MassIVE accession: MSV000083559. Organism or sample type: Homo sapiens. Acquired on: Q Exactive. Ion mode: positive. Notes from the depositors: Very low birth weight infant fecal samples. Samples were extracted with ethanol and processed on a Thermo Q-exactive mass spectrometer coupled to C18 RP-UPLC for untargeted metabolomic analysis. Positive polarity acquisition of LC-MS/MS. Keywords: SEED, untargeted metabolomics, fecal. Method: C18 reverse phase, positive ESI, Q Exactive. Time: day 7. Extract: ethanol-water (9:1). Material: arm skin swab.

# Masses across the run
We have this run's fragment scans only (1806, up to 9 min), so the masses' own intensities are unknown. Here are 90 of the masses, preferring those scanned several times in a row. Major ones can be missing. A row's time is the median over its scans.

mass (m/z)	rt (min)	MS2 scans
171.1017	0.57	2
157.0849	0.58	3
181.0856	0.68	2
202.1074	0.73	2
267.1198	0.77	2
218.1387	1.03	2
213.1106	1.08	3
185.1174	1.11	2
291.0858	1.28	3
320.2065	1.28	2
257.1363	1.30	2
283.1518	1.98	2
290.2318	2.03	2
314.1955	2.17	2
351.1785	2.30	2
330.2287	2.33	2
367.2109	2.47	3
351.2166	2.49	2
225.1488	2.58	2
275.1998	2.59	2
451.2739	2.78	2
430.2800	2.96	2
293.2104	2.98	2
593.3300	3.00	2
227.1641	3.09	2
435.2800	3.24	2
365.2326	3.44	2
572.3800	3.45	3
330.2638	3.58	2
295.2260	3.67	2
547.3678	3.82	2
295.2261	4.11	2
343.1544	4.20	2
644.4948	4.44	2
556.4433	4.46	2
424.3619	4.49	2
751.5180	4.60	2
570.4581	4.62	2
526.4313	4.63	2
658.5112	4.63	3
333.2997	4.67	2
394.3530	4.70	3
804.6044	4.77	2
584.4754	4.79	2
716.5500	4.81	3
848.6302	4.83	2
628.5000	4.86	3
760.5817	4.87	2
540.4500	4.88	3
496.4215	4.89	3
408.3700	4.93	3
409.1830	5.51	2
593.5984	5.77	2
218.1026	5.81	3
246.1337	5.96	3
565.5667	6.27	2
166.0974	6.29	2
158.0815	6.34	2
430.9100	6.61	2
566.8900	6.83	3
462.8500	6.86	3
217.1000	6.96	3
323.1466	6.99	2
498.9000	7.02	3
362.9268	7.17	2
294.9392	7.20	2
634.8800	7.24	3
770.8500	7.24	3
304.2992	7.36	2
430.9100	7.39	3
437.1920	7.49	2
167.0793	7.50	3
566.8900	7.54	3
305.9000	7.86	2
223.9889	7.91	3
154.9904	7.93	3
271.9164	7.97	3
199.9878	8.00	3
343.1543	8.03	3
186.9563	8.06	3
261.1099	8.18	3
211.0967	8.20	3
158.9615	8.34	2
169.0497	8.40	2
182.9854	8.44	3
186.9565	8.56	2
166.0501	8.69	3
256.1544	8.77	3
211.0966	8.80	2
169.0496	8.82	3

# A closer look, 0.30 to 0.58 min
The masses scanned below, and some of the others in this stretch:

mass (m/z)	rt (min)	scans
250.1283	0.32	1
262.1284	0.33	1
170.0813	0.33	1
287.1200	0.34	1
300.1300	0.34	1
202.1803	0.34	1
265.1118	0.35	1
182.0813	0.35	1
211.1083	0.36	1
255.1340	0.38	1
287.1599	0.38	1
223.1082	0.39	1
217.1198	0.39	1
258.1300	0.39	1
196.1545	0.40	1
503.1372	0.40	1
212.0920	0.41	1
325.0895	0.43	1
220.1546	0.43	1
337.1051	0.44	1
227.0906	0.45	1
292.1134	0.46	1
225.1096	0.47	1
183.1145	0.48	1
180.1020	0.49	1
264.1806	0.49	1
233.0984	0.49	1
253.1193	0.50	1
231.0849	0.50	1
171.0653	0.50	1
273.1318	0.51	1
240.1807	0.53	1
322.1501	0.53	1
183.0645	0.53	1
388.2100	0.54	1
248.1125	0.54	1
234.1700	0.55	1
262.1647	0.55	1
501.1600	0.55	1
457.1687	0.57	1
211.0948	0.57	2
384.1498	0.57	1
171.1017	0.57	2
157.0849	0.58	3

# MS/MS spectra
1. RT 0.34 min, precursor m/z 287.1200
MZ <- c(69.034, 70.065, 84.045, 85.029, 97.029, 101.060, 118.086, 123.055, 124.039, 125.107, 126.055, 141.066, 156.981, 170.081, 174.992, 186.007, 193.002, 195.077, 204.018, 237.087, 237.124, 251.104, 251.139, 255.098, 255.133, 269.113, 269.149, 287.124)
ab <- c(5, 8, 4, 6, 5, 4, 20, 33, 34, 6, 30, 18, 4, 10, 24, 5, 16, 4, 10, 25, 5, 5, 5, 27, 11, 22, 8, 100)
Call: Fragments with one fitting formula: 125.107 C7H13N2+, 118.086 C5H12NO2+, 85.029 C4H5O2+, 84.045 C4H6NO+, 70.065 C4H8N+. Commonly read as 70.065 (proline immonium), though other structures fit. Ranked ion formulas (unconfirmed): C16H16FN2O2+ 0.36.

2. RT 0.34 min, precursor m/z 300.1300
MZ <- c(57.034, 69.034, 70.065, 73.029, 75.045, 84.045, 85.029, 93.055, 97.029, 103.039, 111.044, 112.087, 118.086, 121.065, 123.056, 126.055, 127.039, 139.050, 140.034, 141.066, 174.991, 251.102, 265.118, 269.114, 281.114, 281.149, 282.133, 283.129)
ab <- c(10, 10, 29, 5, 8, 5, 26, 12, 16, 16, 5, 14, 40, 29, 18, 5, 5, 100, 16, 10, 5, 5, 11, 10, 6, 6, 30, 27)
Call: Ion formula C10H22NO9+; adduct and structure open. This scan alone may not settle the call.

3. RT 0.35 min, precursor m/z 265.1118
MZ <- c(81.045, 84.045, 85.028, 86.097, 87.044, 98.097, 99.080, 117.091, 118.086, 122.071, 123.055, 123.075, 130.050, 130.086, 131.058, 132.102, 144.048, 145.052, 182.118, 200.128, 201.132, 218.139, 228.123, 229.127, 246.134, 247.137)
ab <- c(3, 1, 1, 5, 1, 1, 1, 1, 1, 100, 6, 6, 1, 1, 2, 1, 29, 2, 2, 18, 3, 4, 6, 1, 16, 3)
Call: Ion formula C12H17N4OS+; adduct and structure open. Confidence 1.00.
Peaks: m/z 86.097 C5H12N+; m/z 122.071 C6H8N3+; m/z 123.055 C6H7N2O+; m/z 144.048 C6H10NOS+

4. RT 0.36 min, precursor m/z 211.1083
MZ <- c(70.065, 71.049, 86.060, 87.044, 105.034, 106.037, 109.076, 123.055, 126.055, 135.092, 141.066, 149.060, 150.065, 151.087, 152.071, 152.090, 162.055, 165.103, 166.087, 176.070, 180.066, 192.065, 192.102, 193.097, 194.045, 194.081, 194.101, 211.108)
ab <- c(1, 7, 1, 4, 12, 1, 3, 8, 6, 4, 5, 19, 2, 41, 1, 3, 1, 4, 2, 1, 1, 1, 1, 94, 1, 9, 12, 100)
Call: C10H15N2O3+; most likely C10H14N2O3 as [M+H]+. No structure assigned. Confidence 0.87.
Peaks: m/z 71.049 C4H7O+; m/z 105.034 C7H5O+; m/z 123.055 C6H7N2O+ (loss of C4H8O2); m/z 126.055 C6H8NO2+ (loss of C4H7NO); m/z 135.092 C8H11N2+ (loss of C2H4O3); m/z 141.066 C6H9N2O2+ (loss of C4H6O); m/z 149.060 C9H9O2+ (loss of CH6N2O); m/z 151.087 C8H11N2O+ (loss of C2H4O2); m/z 165.103 C9H13N2O+ (loss of CH2O2); m/z 193.097 C10H13N2O2+ (loss of H2O); m/z 194.081 C10H12NO3+ (loss of NH3); m/z 211.108 precursor
Structure candidates for C10H14N2O3 [M+H]+, most likely first: 3-[2-(oxolan-2-yl)-1H-imidazol-5-yl]propanoic acid, O=C(O)CCc1cnc(C2CCCO2)[nH]1 9%; CC(=O)CCn1cnc(CCC(=O)O)c1 (in silico) 3%; none of these 88%

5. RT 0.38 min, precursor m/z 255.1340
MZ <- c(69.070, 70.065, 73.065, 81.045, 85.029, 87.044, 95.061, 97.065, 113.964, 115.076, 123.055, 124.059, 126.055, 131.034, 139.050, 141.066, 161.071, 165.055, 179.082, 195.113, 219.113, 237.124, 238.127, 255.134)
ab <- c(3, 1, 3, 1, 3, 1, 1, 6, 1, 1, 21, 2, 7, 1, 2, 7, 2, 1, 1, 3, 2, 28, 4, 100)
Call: Ion formula C12H19N2O4+; adduct and structure open. Confidence 0.93.
Peaks: m/z 69.070 C5H9+; m/z 73.065 C4H9O+; m/z 81.045 C4H5N2+; m/z 85.029 C4H5O2+; m/z 97.065 C6H9O+; m/z 123.055 C6H7N2O+; m/z 126.055 C6H8NO2+; m/z 139.050 C6H7N2O2+; m/z 141.066 C6H9N2O2+; m/z 161.071 C9H9N2O+; m/z 195.113 C10H15N2O2+ (loss of C2H4O2); m/z 219.113 C12H15N2O2+ (loss of 2 H2O); m/z 237.124 C12H17N2O3+ (loss of H2O); m/z 255.134 precursor

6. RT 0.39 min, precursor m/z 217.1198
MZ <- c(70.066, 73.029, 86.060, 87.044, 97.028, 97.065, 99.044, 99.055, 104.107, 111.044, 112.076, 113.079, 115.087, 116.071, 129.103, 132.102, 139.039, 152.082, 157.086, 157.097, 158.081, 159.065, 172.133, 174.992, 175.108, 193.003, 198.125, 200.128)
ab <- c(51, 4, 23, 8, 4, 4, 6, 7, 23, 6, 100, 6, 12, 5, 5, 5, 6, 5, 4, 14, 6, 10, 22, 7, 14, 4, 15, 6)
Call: Level 2: 2,5-Bis(acetylamino)pentanoic acid | C9H16N2O4 | [M+H]+ | CC(=O)NCCCC(NC(C)=O)C(=O)O.
Peaks: m/z 70.066 C4H8N+; m/z 73.029 C3H5O2+; m/z 86.060 C4H8NO+ (*CCNC(C)=O); m/z 87.044 C4H7O2+; m/z 97.028 C5H5O2+; m/z 99.044 C5H7O2+; m/z 99.055 C4H7N2O+; m/z 104.107 C5H14NO+; m/z 111.044 C6H7O2+; m/z 112.076 C6H10NO+; m/z 115.087 C5H11N2O+; m/z 116.071 C5H10NO2+; m/z 129.103 C6H13N2O+ (loss of C3H4O3); m/z 132.102 C6H14NO2+ (loss of C3H3NO2); m/z 139.039 C7H7O3+; m/z 157.097 C7H13N2O2+ (loss of C2H4O2); m/z 158.081 C7H12NO3+ (loss of C2H5NO); m/z 159.065 C7H11O4+ (loss of C2H6N2); m/z 175.108 C7H15N2O3+ (loss of C2H2O)

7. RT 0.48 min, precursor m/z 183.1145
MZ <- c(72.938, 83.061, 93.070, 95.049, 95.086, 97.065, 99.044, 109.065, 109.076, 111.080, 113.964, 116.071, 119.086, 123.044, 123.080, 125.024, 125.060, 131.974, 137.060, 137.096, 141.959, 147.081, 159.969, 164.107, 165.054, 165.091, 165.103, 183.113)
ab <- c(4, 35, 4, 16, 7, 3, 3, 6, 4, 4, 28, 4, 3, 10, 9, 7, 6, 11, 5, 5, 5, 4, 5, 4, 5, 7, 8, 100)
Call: Fragments with one fitting formula: 119.086 C9H11+, 116.071 C5H10NO2+, 109.076 C6H9N2+, 95.086 C7H11+, 93.070 C7H9+, 83.061 C4H7N2+.

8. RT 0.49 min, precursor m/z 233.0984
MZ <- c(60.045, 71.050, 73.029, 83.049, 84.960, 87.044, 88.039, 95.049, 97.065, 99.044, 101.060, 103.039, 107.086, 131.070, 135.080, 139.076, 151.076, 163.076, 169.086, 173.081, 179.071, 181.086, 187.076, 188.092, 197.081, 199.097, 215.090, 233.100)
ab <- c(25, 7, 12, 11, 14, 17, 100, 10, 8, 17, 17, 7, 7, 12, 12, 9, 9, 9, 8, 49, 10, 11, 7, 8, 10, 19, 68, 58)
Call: Fragments with one fitting formula: 107.086 C8H11+.

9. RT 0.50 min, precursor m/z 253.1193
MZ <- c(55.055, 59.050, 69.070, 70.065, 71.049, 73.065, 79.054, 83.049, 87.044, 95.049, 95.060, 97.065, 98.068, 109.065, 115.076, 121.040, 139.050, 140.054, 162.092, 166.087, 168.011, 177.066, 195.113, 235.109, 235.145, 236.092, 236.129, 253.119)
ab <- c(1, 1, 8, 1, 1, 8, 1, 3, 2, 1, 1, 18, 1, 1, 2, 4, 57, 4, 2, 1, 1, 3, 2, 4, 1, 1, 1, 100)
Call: C12H17N2O4+; most likely C12H16N2O4 as [M+H]+. No structure assigned. Confidence 0.72.
Peaks: m/z 69.070 C5H9+; m/z 73.065 C4H9O+; m/z 83.049 C5H7O+; m/z 97.065 C6H9O+; m/z 121.040 C6H5N2O+; m/z 139.050 C6H7N2O2+; m/z 177.066 C9H9N2O2+ (loss of C3H8O2); m/z 235.109 C12H15N2O3+ (loss of H2O); m/z 253.119 precursor

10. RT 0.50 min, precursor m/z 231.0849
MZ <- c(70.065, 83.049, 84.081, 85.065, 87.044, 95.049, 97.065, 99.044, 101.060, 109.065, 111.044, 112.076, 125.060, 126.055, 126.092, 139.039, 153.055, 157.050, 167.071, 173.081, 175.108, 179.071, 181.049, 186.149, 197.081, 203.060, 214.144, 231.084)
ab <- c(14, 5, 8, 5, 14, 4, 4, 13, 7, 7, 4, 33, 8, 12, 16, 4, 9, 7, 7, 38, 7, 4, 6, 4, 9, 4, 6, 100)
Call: Mass differences fit C5H8O4 to 99.044. Fragments with one fitting formula: 87.044 C4H7O2+, 84.081 C5H10N+, 70.065 C4H8N+. Commonly read as 84.081 (lysine or pipecolate immonium), 70.065 (proline immonium), though other structures fit.

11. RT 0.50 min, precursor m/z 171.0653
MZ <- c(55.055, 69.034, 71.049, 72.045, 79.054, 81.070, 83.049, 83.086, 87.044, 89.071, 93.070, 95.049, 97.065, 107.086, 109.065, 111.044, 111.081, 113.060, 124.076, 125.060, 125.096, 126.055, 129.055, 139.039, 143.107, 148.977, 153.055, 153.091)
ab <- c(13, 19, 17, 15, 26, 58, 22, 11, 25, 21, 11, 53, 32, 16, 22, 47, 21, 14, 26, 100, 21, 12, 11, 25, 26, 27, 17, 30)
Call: C8H11O4+; most likely C8H10O4 as [M+H]+. No structure assigned. Confidence 0.81.
Peaks: m/z 55.055 C4H7+; m/z 69.034 C4H5O+; m/z 71.049 C4H7O+; m/z 79.054 C6H7+ (loss of C2H4O4); m/z 81.070 C6H9+ (loss of C2H2O4); m/z 83.049 C5H7O+ (loss of C3H4O3); m/z 83.086 C6H11+ (loss of C2O4); m/z 87.044 C4H7O2+ (loss of C4H4O2); m/z 93.070 C7H9+ (loss of CH2O4); m/z 95.049 C6H7O+ (loss of C2H4O3); m/z 97.065 C6H9O+ (loss of C2H2O3); m/z 109.065 C7H9O+ (loss of CH2O3); m/z 111.044 C6H7O2+ (loss of C2H4O2); m/z 113.060 C6H9O2+ (loss of C2H2O2); m/z 125.060 C7H9O2+ (loss of CH2O2); m/z 129.055 C6H9O3+ (loss of C2H2O); m/z 139.039 C7H7O3+ (loss of CH4O); m/z 153.055 C8H9O3+ (loss of H2O)

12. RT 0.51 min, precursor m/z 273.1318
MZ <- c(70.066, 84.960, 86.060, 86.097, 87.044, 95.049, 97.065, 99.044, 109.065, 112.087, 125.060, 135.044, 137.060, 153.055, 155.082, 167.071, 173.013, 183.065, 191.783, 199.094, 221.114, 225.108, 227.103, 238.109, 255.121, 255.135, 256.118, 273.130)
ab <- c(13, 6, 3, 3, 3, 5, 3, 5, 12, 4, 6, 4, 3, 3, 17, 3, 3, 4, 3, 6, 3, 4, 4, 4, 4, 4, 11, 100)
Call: Mass differences fit H2O to 255.121. Fragments with one fitting formula: 87.044 C4H7O2+, 86.097 C5H12N+, 86.060 C4H8NO+, 70.066 C4H8N+. Commonly read as 86.097 (leucine or isoleucine immonium), 70.066 (proline immonium), though other structures fit.

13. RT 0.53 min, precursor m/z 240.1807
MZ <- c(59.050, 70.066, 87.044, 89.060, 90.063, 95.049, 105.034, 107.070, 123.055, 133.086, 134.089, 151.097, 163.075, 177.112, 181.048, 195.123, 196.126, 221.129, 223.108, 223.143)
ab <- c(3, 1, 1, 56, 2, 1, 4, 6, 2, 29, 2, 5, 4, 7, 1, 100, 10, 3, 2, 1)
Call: [M+NH4]+ of C10H22O5, probably 3,6,9,12-Tetraoxatetradecan-1-ol, CCOCCOCCOCCOCCO. Confidence 0.73.
Peaks: m/z 89.060 C4H9O2+; m/z 107.070 C4H11O3+ (*OCCOCCO); m/z 151.097 C6H15O4+ (*OCCOCCOCCO); m/z 177.112 C8H17O4+; m/z 195.123 C8H19O5+ (loss of C2H7N)
Structure candidates for C10H22O5 [M+NH4]+, most likely first: 3,6,9,12-Tetraoxatetradecan-1-ol, CCOCCOCCOCCOCCO 73%; none of these 27%

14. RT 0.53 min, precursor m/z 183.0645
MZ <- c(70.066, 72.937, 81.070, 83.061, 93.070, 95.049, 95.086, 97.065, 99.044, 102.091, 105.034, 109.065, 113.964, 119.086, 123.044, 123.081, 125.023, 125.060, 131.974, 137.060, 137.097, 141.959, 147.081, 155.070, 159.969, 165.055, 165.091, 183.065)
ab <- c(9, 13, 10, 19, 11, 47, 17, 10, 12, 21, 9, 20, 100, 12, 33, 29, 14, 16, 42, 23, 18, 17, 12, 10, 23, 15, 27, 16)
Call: C9H11O4+; most likely C9H10O4 as [M+H]+. No structure assigned.

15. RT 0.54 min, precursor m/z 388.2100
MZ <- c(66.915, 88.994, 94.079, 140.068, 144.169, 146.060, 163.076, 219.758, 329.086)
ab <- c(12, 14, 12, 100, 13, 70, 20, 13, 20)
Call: Tentative composition C22H30NO5+. This scan alone may not settle the call. Some main peaks are unassigned, so the spectrum may be mixed.

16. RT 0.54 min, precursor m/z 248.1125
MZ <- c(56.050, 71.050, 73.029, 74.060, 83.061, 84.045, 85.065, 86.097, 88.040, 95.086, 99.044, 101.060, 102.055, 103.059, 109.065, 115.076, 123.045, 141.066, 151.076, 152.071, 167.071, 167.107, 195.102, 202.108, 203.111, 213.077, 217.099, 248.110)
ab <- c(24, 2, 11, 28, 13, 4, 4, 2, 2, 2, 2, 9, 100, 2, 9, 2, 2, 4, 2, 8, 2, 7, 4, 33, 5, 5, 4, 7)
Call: Tentative composition C10H18NO6+. Confidence 0.69.
Peaks: m/z 56.050 C3H6N+; m/z 73.029 C3H5O2+; m/z 74.060 C3H8NO+; m/z 101.060 C5H9O2+; m/z 102.055 C4H8NO2+; m/z 109.065 C7H9O+; m/z 152.071 C8H10NO2+; m/z 202.108 C9H16NO4+ (loss of CH2O2); m/z 213.077 C10H13O5+ (loss of H2O + NH3)

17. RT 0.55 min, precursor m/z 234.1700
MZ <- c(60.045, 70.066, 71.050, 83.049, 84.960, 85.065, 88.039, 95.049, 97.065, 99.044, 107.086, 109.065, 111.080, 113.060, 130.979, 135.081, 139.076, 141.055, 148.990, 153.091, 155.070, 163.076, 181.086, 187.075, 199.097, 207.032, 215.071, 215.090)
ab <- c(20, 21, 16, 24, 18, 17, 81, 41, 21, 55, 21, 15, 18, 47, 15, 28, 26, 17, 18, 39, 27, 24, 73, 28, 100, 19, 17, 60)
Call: Tentative composition C11H24NO4+. Confidence 0.79.
Peaks: m/z 71.050 C4H7O+; m/z 83.049 C5H7O+; m/z 85.065 C5H9O+; m/z 95.049 C6H7O+; m/z 97.065 C6H9O+; m/z 99.044 C5H7O2+; m/z 107.086 C8H11+; m/z 109.065 C7H9O+; m/z 111.080 C7H11O+; m/z 113.060 C6H9O2+; m/z 135.081 C9H11O+; m/z 139.076 C8H11O2+; m/z 153.091 C9H13O2+

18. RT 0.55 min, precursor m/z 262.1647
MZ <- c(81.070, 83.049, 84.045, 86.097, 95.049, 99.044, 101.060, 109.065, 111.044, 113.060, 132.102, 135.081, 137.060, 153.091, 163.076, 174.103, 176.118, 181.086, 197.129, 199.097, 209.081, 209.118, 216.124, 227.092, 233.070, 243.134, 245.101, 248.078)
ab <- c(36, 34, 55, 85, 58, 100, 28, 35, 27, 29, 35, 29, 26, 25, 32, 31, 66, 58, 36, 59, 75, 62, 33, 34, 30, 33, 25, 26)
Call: Tentative composition C12H24NO5+. Confidence 0.60.
Peaks: m/z 81.070 C6H9+; m/z 83.049 C5H7O+; m/z 84.045 C4H6NO+; m/z 86.097 C5H12N+; m/z 95.049 C6H7O+; m/z 99.044 C5H7O2+; m/z 101.060 C5H9O2+; m/z 109.065 C7H9O+; m/z 111.044 C6H7O2+; m/z 113.060 C6H9O2+; m/z 132.102 C6H14NO2+; m/z 135.081 C9H11O+; m/z 137.060 C8H9O2+; m/z 153.091 C9H13O2+; m/z 163.076 C10H11O2+; m/z 174.103 C12H14O+•; m/z 181.086 C10H13O3+; m/z 199.097 C10H15O4+; m/z 209.118 C12H17O3+ (loss of 2 H2O + NH3); m/z 216.124 C10H18NO4+ (loss of C2H6O)

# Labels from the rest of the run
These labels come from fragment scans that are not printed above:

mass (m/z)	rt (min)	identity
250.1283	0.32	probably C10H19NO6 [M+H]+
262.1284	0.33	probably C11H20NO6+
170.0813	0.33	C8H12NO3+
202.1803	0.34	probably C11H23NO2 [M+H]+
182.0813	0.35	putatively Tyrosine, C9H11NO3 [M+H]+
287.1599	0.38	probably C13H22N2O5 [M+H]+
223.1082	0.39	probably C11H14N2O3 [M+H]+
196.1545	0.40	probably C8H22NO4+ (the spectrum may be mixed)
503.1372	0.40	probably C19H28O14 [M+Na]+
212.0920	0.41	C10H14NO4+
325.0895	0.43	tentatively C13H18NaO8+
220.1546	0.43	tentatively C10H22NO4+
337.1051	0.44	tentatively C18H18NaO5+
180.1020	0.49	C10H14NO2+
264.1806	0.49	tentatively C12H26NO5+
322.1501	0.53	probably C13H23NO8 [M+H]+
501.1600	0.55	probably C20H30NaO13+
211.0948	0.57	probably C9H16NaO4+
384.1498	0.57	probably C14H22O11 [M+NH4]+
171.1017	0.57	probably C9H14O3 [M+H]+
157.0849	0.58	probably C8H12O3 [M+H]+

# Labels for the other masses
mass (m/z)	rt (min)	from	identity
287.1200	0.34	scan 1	unassigned
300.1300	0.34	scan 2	probably C10H22NO9+
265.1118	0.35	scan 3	C12H17N4OS+
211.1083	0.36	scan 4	probably C10H14N2O3 [M+H]+
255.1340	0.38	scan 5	C12H19N2O4+
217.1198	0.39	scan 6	putatively 2,5-Bis(acetylamino)pentanoic acid, C9H16N2O4 [M+H]+
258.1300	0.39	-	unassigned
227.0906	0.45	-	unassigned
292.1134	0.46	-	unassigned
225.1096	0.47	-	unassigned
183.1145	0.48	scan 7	unassigned
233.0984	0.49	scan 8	unassigned
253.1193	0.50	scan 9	probably C12H16N2O4 [M+H]+
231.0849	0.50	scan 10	unassigned
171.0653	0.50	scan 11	probably C8H10O4 [M+H]+
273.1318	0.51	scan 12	unassigned
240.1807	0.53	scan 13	likely 3,6,9,12-Tetraoxatetradecan-1-ol, C10H22O5 [M+NH4]+, usually a lab contaminant
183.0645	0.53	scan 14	probably C9H10O4 [M+H]+
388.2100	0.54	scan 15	tentatively C22H30NO5+ (the spectrum may be mixed)
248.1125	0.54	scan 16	tentatively C10H18NO6+
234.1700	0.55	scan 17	tentatively C11H24NO4+
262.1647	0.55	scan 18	tentatively C12H24NO5+
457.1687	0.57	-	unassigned